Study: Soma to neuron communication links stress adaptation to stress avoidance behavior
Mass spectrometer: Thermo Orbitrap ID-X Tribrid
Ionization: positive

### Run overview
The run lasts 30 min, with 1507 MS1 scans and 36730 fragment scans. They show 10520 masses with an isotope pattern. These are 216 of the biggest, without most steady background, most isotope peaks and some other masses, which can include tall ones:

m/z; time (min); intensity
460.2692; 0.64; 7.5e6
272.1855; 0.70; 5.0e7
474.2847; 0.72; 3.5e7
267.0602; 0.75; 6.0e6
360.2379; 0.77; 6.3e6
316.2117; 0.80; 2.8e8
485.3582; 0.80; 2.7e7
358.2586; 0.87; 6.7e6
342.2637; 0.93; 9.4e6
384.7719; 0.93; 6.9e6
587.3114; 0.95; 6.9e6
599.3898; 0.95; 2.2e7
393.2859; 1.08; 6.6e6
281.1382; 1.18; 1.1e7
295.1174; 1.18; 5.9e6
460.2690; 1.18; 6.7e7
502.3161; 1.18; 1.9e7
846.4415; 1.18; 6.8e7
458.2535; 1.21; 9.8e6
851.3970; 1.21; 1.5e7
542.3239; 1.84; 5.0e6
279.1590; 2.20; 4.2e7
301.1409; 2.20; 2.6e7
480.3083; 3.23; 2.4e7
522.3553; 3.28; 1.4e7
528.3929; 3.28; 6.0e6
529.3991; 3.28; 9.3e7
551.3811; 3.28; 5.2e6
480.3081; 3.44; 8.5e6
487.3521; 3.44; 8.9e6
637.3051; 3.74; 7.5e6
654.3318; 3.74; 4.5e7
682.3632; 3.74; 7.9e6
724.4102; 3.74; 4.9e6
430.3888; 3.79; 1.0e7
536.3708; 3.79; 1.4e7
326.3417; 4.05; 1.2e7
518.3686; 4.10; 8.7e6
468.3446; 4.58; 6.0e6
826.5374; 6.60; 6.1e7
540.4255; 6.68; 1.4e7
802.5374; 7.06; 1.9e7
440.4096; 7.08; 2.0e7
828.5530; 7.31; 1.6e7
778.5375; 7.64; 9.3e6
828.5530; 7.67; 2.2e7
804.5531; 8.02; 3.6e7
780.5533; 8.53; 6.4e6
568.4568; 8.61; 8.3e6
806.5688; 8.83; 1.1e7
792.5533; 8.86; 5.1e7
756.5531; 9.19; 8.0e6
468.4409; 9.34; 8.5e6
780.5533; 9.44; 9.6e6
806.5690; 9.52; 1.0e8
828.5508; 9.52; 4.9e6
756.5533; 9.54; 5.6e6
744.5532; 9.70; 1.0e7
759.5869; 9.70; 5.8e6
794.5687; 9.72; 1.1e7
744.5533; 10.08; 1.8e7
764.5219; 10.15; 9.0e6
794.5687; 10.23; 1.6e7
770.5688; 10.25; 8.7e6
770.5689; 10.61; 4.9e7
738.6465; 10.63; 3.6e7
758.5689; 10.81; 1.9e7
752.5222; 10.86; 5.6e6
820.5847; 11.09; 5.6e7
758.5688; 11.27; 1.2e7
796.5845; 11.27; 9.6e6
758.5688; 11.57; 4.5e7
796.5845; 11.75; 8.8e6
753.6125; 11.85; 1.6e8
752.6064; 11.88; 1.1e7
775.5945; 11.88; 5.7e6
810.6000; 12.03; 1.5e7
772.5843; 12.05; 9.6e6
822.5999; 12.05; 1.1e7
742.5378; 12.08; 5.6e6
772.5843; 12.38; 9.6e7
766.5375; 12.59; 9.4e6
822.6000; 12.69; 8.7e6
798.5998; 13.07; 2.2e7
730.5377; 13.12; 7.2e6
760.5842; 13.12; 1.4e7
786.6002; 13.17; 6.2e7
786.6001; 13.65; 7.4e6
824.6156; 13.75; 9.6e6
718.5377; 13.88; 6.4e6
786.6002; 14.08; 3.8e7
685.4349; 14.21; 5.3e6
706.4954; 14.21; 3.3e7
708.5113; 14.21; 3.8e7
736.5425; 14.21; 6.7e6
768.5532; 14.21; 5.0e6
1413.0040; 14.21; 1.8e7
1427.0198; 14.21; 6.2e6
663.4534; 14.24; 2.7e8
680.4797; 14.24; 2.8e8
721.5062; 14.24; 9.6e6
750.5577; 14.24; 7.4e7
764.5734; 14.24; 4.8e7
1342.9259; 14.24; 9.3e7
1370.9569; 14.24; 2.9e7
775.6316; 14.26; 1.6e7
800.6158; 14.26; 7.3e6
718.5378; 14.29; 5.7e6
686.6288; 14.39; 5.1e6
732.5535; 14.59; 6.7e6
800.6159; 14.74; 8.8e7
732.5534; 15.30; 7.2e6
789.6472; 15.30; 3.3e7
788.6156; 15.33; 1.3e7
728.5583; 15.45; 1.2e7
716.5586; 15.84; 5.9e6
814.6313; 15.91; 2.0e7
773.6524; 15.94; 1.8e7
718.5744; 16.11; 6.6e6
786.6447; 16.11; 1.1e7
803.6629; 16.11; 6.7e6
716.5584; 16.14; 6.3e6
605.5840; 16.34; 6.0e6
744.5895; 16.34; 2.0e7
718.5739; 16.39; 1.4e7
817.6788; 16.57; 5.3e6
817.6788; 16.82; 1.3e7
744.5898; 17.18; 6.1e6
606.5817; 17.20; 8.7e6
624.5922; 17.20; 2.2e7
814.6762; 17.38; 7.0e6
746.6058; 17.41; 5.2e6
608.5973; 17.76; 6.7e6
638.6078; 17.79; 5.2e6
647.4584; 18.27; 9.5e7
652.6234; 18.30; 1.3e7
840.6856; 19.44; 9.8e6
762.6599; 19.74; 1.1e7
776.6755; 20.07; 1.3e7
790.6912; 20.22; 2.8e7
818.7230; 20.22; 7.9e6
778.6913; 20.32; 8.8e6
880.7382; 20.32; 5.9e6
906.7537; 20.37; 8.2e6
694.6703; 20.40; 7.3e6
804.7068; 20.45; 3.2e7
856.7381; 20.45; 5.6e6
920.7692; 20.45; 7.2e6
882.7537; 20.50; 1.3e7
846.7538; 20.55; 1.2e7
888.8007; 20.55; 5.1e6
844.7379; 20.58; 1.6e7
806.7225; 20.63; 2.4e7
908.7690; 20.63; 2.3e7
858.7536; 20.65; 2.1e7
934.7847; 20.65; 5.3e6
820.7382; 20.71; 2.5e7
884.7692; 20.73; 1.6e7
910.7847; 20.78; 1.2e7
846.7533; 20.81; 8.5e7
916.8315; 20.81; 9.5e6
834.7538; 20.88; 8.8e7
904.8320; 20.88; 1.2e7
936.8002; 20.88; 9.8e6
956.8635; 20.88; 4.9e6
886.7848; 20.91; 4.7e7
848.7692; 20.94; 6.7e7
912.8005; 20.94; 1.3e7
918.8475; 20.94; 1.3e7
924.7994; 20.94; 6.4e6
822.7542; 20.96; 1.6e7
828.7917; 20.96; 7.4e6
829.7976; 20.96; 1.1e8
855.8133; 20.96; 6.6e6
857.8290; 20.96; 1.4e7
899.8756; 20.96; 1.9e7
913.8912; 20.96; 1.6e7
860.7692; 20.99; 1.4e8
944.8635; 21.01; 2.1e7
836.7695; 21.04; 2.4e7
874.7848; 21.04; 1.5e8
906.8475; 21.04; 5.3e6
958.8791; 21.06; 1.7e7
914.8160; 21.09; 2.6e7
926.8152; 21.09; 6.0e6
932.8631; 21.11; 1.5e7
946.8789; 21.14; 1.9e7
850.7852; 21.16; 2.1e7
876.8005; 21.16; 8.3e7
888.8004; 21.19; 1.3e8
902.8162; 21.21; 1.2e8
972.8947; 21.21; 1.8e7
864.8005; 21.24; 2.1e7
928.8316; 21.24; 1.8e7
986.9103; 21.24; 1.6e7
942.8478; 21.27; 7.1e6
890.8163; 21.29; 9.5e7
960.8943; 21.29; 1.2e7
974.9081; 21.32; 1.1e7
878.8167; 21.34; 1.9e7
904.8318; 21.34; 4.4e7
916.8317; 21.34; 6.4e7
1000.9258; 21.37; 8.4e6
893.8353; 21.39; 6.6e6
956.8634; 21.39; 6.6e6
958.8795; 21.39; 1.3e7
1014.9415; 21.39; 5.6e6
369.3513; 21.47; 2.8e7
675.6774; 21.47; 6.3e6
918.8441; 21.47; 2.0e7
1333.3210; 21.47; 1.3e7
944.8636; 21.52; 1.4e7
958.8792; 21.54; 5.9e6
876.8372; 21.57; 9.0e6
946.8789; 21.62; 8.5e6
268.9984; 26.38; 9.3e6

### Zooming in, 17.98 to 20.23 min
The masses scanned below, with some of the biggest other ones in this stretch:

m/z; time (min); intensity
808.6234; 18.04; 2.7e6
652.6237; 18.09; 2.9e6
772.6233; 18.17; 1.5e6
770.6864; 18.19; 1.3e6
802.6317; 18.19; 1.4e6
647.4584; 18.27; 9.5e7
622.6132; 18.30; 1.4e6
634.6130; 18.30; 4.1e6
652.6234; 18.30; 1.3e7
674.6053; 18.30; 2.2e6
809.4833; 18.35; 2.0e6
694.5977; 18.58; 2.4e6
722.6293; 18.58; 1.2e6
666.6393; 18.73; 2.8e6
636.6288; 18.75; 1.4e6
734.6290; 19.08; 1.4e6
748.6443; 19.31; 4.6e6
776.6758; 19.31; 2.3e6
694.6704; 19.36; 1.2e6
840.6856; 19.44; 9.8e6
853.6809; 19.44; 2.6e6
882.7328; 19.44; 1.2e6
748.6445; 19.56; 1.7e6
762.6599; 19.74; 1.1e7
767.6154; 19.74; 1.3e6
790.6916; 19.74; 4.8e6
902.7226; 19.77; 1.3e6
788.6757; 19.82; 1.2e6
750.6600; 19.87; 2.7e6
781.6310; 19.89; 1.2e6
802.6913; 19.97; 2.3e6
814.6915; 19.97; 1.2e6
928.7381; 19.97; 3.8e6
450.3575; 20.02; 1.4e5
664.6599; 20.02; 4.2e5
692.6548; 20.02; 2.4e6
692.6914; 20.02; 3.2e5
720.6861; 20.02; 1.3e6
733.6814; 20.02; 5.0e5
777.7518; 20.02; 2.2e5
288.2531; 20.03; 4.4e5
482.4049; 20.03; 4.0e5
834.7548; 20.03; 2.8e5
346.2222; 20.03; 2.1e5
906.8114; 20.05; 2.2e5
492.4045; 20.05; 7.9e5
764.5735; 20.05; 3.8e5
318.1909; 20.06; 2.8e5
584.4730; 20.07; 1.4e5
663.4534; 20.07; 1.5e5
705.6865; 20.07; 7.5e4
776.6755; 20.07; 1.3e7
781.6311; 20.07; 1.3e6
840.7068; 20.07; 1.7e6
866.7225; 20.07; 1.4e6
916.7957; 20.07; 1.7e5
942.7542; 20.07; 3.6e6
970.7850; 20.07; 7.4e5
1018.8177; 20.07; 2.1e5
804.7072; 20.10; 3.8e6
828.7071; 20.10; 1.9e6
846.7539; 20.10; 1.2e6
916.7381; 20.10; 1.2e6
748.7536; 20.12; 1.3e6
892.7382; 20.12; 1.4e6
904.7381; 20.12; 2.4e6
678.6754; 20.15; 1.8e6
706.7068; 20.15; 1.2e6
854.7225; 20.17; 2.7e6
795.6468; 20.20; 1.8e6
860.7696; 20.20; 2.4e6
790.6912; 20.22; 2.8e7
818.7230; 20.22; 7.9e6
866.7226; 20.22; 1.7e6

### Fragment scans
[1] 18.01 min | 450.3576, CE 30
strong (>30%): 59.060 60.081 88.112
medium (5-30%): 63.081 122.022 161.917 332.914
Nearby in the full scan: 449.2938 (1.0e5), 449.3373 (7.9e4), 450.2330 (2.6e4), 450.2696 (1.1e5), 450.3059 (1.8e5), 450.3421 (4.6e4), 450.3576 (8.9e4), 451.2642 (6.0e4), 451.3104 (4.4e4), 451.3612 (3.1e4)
Small ions: 88.112 C5H14N+, 60.081 C3H10N+, 59.060 C2H7N2+. The spectrum may be mixed.

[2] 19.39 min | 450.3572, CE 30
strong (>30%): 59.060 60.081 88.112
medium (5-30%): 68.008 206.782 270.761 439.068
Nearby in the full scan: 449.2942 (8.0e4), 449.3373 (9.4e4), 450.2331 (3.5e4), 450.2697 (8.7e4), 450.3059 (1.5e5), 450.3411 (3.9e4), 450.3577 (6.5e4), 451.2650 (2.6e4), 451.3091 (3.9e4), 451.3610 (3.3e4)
Small ions: 88.112 C5H14N+, 60.081 C3H10N+, 59.060 C2H7N2+. The spectrum may be mixed.

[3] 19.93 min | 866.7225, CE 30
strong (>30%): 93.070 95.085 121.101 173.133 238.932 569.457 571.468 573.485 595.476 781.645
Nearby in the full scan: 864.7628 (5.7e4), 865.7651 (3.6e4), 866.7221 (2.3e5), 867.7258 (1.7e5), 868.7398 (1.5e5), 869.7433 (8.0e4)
Ion formula probably C55H96NO6+.
Peak formulas, by exact mass:
- 93.070 C7H9+
- 95.085 C7H11+
- 121.101 C9H13+
- 173.133 C13H17+
- 569.457 C37H61O4+
- 573.485 C37H65O4+

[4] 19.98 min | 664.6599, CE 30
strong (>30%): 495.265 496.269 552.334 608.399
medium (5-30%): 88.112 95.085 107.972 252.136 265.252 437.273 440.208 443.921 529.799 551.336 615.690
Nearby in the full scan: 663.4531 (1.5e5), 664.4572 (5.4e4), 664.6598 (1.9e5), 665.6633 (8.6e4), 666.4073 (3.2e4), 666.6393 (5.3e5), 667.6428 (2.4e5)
Ion formula probably C43H86NO3+. Some main peaks are unassigned, so the spectrum may be mixed.

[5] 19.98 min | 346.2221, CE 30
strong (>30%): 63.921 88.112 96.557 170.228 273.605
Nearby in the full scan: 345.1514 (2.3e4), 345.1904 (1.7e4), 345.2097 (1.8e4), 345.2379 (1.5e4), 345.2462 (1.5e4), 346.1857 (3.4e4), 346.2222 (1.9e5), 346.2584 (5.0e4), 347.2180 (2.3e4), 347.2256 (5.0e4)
Ion formula probably C17H32NO6+. A better scan would help confirm this. Some main peaks are unassigned, so the spectrum may be mixed.

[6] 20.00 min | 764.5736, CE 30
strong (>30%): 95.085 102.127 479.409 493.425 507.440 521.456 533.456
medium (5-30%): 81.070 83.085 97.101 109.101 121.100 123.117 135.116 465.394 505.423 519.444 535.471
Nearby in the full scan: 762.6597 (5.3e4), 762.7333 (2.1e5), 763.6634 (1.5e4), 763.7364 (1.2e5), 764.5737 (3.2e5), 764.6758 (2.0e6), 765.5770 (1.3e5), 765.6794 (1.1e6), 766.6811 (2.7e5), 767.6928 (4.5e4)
Small ions: 135.116 C10H15+, 123.117 C9H15+, 109.101 C8H13+, 102.127 C6H16N+, 97.101 C7H13+, 95.085 C7H11+, 83.085 C6H11+, 81.070 C6H9+. The spectrum may be mixed.

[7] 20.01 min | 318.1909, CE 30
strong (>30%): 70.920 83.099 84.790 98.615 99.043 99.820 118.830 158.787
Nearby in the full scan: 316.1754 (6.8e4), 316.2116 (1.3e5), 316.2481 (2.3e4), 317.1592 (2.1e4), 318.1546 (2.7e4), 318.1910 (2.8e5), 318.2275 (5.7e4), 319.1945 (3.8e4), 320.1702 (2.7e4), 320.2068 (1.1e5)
Ion formula probably C15H28NO6+. A better scan would help confirm this. Some main peaks are unassigned, so the spectrum may be mixed.

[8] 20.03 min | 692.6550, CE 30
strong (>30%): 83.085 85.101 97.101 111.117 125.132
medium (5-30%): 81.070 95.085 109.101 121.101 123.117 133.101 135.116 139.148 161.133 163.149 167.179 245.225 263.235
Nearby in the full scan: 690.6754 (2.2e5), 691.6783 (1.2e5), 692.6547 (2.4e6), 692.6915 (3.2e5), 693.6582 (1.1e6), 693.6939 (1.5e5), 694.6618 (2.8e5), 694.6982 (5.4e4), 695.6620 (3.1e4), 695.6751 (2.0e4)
Likely formula C44H82O4 ([M+NH4]+, ion C44H86NO4+). Confidence 0.70.
Peak formulas, by exact mass:
- 81.070 C6H9+
- 83.085 C6H11+
- 85.101 C6H13+
- 95.085 C7H11+
- 97.101 C7H13+
- 109.101 C8H13+
- 111.117 C8H15+
- 121.101 C9H13+
- 123.117 C9H15+
- 125.132 C9H17+
- 133.101 C10H13+
- 135.116 C10H15+
- 139.148 C10H19+
- 163.149 C12H19+
- 167.179 C12H23+
- 245.225 C18H29+

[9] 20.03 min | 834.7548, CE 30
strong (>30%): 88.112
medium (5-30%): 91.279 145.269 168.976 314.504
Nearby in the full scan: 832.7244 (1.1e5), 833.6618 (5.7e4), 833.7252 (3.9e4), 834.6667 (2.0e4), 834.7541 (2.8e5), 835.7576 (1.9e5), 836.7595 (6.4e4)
Ion formula C52H100NO6+; adduct and structure open. Confidence 0.96. Class: Glycerolipids. A better scan would help confirm this.

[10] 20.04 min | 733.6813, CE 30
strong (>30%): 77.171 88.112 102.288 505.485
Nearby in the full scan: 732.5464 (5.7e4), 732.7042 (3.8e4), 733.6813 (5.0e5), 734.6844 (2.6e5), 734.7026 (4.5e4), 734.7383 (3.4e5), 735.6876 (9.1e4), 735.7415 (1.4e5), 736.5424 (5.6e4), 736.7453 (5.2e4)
Ion formula probably C46H89N2O4+. Another ion of the same compound would help confirm this. Confidence 0.72.
Peak formulas, by exact mass:
- 88.112 C5H14N+

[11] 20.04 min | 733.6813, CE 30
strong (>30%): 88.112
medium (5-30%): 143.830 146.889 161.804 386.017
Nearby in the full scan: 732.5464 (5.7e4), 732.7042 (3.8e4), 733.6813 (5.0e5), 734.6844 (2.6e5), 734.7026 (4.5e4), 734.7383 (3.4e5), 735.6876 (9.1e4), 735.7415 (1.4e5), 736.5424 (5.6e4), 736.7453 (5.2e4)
Ion formula probably C46H89N2O4+. Another ion of the same compound would help confirm this. Confidence 0.70.
Peak formulas, by exact mass:
- 88.112 C5H14N+

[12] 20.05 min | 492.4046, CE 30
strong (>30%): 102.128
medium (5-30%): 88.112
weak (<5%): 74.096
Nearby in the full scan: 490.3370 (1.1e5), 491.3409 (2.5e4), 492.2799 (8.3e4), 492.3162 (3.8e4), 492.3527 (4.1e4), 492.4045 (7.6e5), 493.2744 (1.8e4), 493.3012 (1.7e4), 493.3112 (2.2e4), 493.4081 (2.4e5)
Ion formula probably C30H54NO4+. Confidence 0.80.

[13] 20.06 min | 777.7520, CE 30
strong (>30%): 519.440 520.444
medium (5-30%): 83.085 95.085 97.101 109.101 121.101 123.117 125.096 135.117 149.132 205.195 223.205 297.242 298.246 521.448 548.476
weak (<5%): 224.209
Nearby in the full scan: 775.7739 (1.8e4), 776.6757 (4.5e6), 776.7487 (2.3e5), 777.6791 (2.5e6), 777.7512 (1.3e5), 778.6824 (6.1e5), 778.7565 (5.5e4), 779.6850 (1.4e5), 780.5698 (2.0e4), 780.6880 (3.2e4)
Small ions: 149.132 C11H17+, 135.117 C10H15+, 125.096 C8H13O+, 123.117 C9H15+, 121.101 C9H13+, 109.101 C8H13+, 97.101 C7H13+, 95.085 C7H11+, 83.085 C6H11+. The spectrum may be mixed.

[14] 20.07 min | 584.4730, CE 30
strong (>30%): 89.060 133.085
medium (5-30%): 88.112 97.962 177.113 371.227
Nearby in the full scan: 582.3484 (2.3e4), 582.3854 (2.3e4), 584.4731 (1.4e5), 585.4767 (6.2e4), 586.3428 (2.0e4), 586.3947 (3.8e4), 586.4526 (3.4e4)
Ion formula C30H66NO9+; adduct and structure open. Confidence 0.97. Class: Organooxygen compounds.
Peak formulas, by exact mass:
- 89.060 C4H9O2+
- 133.085 C6H13O3+
- 371.227 C16H35O9+

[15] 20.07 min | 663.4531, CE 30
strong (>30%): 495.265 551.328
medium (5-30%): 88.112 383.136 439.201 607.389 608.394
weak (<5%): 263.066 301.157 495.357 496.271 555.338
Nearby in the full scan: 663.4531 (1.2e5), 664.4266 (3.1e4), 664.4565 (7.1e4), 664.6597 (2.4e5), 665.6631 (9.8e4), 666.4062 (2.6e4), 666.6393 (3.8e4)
Level 2: Tris(2,4-di-tert-butylphenyl)phosphate | C42H63O4P | [M+H]+ | CC(C)(C)c1ccc(OP(=O)(Oc2ccc(C(C)(C)C)cc2C(C)(C)C)Oc2ccc(C(C)(C)C)cc2C(C)(C)C)c(C(C)(C)C)c1 Stereochemistry is not determined. Class: Organic phosphoric acids and derivatives.
Peak formulas, by exact mass:
- 495.265 C30H40O4P+
- 551.328 C34H48O4P+
- 607.389 C38H56O4P+

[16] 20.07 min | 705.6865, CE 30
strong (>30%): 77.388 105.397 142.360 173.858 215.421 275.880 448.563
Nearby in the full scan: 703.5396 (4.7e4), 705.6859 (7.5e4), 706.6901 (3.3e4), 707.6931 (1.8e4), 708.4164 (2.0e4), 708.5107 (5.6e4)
Ion formula probably C45H89N2O3+. Another ion of the same compound would help confirm this. Some main peaks are unassigned, so the spectrum may be mixed.

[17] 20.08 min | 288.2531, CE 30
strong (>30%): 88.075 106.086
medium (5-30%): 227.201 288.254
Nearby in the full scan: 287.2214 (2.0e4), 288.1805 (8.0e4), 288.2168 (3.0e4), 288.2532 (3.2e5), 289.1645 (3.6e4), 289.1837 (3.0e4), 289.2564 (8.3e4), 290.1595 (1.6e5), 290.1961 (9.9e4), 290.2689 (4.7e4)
[M+H]+ of C16H33NO3: Lauryl diethanolamide, CCCCCCCCCCCC(=O)N(CCO)CCO, or an isomer much like it. Confidence 0.99. Class: Fatty Acyls.
Structure candidates for C16H33NO3 [M+H]+, most likely first:
- Lauryl diethanolamide, CCCCCCCCCCCC(=O)N(CCO)CCO, p=0.16
- other, p=0.84
Peak formulas, by exact mass:
- 88.075 C4H10NO+
- 106.086 C4H12NO2+
- 227.201 C14H27O2+
- 288.254 C16H34NO3+ (precursor)

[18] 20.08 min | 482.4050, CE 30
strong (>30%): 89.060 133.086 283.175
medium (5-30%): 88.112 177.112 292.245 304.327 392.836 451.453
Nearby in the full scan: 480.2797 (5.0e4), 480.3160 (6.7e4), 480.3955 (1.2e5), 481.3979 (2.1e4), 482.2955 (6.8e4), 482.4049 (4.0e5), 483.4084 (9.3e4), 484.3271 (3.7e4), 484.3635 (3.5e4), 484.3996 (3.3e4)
Ion formula C25H56NO7+; adduct and structure open. Confidence 0.98. Class: Organooxygen compounds.
Peak formulas, by exact mass:
- 283.175 C12H27O7+

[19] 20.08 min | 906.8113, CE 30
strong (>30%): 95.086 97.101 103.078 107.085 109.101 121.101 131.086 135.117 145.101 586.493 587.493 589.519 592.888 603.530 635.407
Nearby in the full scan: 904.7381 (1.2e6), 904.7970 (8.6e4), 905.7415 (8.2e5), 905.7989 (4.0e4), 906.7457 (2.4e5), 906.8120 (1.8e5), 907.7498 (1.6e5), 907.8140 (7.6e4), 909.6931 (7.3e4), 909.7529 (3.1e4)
Ion formula C56H108NO7+; adduct and structure open. Confidence 0.95. Class: Glycerolipids. A better scan would help confirm this. The spectrum may be mixed.
Peak formulas, by exact mass:
- 95.086 C7H11+
- 97.101 C7H13+
- 107.085 C8H11+
- 109.101 C8H13+
- 121.101 C9H13+
- 135.117 C10H15+
- 145.101 C11H13+
- 589.519 C38H69O4+

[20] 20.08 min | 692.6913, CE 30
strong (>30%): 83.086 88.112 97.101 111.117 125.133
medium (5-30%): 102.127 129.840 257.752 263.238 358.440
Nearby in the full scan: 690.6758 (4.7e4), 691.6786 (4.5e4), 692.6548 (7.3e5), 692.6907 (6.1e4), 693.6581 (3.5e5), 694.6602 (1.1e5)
Ion formula C45H90NO3+; adduct and structure open. Confidence 0.94.
Peak formulas, by exact mass:
- 83.086 C6H11+
- 97.101 C7H13+
- 111.117 C8H15+
- 125.133 C9H17+

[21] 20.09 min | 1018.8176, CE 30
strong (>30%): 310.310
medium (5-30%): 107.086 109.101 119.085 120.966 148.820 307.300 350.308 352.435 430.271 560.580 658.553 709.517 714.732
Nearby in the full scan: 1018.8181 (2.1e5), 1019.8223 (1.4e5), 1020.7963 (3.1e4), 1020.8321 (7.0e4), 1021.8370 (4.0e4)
Tentatively CCC=CCC=CCC=CCC=CCCCCCCC(=O)OC(COCCCCCCCCCCCCC=CCCCC)COP(=O)(O)OCCNC(=O)CCCCCCCCCCCCCCCCC or a related isomer (C61H112NO8P, [M+H]+). A better scan would help confirm this. Confidence 0.51.
Structure candidates for C61H112NO8P [M+H]+, most likely first:
- CCC=CCC=CCC=CCC=CCCCCCCC(=O)OC(COCCCCCCCCCCCCC=CCCCC)COP(=O)(O)OCCNC(=O)CCCCCCCCCCCCCCCCC, p=0.10
- CCC=CCC=CCC=CCC=CCC=CCCCCCCCCCCCCCCCCCCCCCC(=O)OCC(O)COP(=O)(O)OCCNC(=O)CCCCCCCCCCCCCCCCC, p=0.04
- CCC=CCC=CCC=CCC=CCC=CCCCCCC(=O)OC(COCCCCCCCCCCCCCCCC)COP(=O)(O)OCCNC(=O)CCCCCCCCCCCCCCCCC, p=0.03
- other, p=0.83
Peak formulas, by exact mass:
- 109.101 C8H13+
- 119.085 C9H11+
- 310.310 C20H40NO+
- 430.271 C22H41NO5P+
- 658.553 C38H77NO5P+
- 709.517 C41H74O7P+

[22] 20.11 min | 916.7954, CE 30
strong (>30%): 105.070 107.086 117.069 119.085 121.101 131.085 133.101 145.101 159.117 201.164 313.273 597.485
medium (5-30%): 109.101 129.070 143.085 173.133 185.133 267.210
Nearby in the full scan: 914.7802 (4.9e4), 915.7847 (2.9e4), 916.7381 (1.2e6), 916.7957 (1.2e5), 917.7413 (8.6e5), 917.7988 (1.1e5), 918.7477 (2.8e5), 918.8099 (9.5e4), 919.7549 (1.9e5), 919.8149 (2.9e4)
Ion formula probably C57H106NO7+. Confidence 0.55. The spectrum may be mixed.
Peak formulas, by exact mass:
- 105.070 C8H9+
- 107.086 C8H11+
- 109.101 C8H13+
- 117.069 C9H9+
- 119.085 C9H11+
- 121.101 C9H13+
- 129.070 C10H9+
- 131.085 C10H11+
- 133.101 C10H13+
- 143.085 C11H11+
- 145.101 C11H13+
- 159.117 C12H15+
- 201.164 C15H21+
- 267.210 C20H27+
- 313.273 C19H37O3+

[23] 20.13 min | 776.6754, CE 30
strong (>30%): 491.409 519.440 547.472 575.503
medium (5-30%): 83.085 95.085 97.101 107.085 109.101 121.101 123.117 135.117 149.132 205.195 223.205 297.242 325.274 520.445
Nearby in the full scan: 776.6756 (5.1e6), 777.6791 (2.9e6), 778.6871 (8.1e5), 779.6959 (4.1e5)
Lipid: TG 45:3 (C48H86O6, [M+NH4]+). Only the total of carbons and double bonds is known.
Peak formulas, by exact mass:
- 83.085 C6H11+
- 95.085 C7H11+
- 97.101 C7H13+
- 107.085 C8H11+
- 109.101 C8H13+
- 121.101 C9H13+
- 123.117 C9H15+
- 135.117 C10H15+
- 149.132 C11H17+
- 205.195 C15H25+
- 223.205 C15H27O+
- 297.242 C18H33O3+
- 325.274 C20H37O3+
- 491.409 C31H55O4+
- 519.440 C33H59O4+
- 547.472 C35H63O4+
- 575.503 C37H67O4+

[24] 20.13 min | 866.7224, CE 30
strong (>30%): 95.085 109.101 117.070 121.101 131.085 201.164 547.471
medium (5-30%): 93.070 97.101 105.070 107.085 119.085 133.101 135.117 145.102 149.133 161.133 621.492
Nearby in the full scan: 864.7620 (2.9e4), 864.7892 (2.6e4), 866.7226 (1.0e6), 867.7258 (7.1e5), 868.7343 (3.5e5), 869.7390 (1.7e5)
Likely formula C55H92O6 ([M+NH4]+, ion C55H96NO6+). Confidence 0.96. Class: Glycerolipids.
Peak formulas, by exact mass:
- 93.070 C7H9+
- 95.085 C7H11+
- 97.101 C7H13+
- 105.070 C8H9+
- 107.085 C8H11+
- 109.101 C8H13+
- 117.070 C9H9+
- 119.085 C9H11+
- 121.101 C9H13+
- 131.085 C10H11+
- 133.101 C10H13+
- 135.117 C10H15+
- 145.102 C11H13+
- 149.133 C11H17+
- 161.133 C12H17+
- 201.164 C15H21+
- 547.471 C35H63O4+

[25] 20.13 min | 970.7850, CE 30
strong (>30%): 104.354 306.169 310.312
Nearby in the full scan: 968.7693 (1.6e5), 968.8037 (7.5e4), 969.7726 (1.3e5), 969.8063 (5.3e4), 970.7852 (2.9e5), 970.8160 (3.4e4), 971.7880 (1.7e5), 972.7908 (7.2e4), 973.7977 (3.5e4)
Ion formula C63H104NO6+; adduct and structure open. A better scan would help confirm this.

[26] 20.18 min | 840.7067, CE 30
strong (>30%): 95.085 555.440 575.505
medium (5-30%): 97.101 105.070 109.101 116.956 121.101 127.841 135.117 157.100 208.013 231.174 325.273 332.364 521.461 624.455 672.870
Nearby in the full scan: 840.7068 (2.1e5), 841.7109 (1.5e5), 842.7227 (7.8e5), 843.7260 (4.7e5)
Ion formula C53H94NO6+; adduct and structure open. Confidence 0.98. Class: Glycerolipids.
Peak formulas, by exact mass:
- 95.085 C7H11+
- 97.101 C7H13+
- 105.070 C8H9+
- 109.101 C8H13+
- 121.101 C9H13+
- 135.117 C10H15+
- 157.100 C12H13+
- 231.174 C16H23O+
- 325.273 C20H37O3+
- 555.440 C36H59O4+
- 575.505 C40H65NO+•

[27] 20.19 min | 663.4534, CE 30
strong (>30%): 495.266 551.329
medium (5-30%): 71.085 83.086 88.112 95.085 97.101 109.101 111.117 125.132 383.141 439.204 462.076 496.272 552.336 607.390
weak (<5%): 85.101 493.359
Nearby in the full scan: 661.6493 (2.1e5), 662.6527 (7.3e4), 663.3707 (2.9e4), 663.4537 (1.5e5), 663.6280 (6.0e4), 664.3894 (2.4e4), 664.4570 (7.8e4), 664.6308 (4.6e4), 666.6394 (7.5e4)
Level 3: C42H63O4P | [M+H]+ | Tris(2,4-di-tert-butylphenyl)phosphate or isomer | CC(C)(C)c1ccc(OP(=O)(Oc2ccc(C(C)(C)C)cc2C(C)(C)C)Oc2ccc(C(C)(C)C)cc2C(C)(C)C)c(C(C)(C)C)c1. Compound class: Organic phosphoric acids and derivatives.
Peak formulas, by exact mass:
- 383.141 C22H24O4P+
- 495.266 C30H40O4P+
- 551.329 C34H48O4P+
- 607.390 C38H56O4P+

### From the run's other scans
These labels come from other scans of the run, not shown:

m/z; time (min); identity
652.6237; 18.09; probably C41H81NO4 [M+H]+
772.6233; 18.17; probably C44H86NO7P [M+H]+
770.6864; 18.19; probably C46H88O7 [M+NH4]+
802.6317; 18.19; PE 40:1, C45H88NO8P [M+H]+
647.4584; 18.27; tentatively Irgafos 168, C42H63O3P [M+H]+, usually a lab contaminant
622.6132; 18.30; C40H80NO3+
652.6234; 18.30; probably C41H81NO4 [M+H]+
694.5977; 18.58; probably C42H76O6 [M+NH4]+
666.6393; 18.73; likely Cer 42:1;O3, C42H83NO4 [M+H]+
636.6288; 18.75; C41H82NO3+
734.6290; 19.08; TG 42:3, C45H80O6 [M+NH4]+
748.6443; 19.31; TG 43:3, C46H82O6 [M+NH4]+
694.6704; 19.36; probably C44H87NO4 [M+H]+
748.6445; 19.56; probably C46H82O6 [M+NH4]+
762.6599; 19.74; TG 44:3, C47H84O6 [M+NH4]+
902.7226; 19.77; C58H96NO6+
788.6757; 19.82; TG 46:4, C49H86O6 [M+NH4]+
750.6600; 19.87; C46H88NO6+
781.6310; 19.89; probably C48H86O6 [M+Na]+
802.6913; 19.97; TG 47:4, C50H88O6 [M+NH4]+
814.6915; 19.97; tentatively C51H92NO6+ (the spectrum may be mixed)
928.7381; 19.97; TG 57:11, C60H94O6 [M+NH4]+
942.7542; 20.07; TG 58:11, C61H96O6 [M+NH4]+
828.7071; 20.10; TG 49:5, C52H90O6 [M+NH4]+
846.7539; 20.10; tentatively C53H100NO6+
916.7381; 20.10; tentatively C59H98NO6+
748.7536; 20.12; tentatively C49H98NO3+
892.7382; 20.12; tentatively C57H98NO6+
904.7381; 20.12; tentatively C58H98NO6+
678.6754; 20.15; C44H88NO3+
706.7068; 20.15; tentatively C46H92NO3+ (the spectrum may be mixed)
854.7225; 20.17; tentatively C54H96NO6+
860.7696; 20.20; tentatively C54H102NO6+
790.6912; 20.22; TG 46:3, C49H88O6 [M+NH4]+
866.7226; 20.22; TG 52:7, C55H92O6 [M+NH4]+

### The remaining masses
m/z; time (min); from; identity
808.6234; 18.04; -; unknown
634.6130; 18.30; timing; probably [M+H-H2O]+ of the molecule that gives 652.6234 (C41H81NO4)
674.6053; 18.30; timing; probably [M+Na]+ of the molecule that gives 652.6234 (C41H81NO4)
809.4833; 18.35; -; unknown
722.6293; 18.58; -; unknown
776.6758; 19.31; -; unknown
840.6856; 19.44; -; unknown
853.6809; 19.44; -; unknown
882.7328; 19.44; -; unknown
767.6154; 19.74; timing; probably [M+Na]+ of the molecule that gives 762.6599 (TG 44:3)
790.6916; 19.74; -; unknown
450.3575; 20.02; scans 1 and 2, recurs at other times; unknown (perhaps background, or a peak's tail)
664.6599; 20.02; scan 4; tentatively C43H86NO3+ (the spectrum may be mixed)
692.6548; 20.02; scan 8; probably C44H82O4 [M+NH4]+
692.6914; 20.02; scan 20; C45H90NO3+
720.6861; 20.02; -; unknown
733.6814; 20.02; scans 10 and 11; tentatively C46H89N2O4+
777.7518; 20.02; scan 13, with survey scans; probably an isotope peak of 776.7485
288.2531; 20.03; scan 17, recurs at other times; Lauryl diethanolamide or an isomer, C16H33NO3 [M+H]+, usually a lab contaminant (perhaps background, or a peak's tail)
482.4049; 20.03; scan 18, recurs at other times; C25H56NO7+ (perhaps background, or a peak's tail)
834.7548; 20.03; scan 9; probably C52H100NO6+
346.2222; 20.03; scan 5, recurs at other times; tentatively C17H32NO6+ (the spectrum may be mixed) (perhaps background, or a peak's tail)
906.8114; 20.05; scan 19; probably C56H108NO7+ (the spectrum may be mixed)
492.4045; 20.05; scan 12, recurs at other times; tentatively C30H54NO4+ (perhaps background, or a peak's tail)
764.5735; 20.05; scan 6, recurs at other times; unknown (perhaps background, or a peak's tail)
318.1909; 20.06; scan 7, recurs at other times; tentatively C15H28NO6+ (the spectrum may be mixed) (perhaps background, or a peak's tail)
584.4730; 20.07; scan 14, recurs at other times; C30H66NO9+ (perhaps background, or a peak's tail)
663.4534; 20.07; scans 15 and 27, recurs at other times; putatively Tris(2,4-di-tert-butylphenyl)phosphate, C42H63O4P [M+H]+, usually a lab contaminant (perhaps background, or a peak's tail)
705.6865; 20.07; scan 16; tentatively C45H89N2O3+ (the spectrum may be mixed)
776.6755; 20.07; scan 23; TG 45:3, C48H86O6 [M+NH4]+
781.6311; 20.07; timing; probably [M+Na]+ of the molecule that gives 776.6755 (TG 45:3)
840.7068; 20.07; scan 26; C53H94NO6+
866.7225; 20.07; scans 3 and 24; probably C55H92O6 [M+NH4]+
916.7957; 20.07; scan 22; tentatively C57H106NO7+ (the spectrum may be mixed)
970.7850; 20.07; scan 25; probably C63H104NO6+
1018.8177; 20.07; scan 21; tentatively CCC=CCC=CCC=CCC=CCCCCCCC(=O)OC(COCCCCCCCCCCCCC=CCCCC)COP(=O)(O)OCCNC(=O)CCCCCCCCCCCCCCCCC or an isomer, C61H112NO8P [M+H]+
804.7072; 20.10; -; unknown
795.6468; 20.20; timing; probably [M+Na]+ of the molecule that gives 790.6912 (TG 46:3)
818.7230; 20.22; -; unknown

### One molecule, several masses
- At 18.30 min, 3 masses probably come from one molecule, C41H81NO4: 652.6234 [M+H]+, 674.6053 [M+Na]+ and 634.6130 [M+H-H2O]+.
- At 19.74 min, 2 masses probably come from one molecule, TG 44:3 (C47H84O6): 762.6599 [M+NH4]+ and 767.6154 [M+Na]+.
- At 20.07 min, 2 masses probably come from one molecule, TG 45:3 (C48H86O6): 776.6755 [M+NH4]+ and 781.6311 [M+Na]+.
- At 20.22 min, 2 masses probably come from one molecule, TG 46:3 (C49H88O6): 790.6912 [M+NH4]+ and 795.6468 [M+Na]+.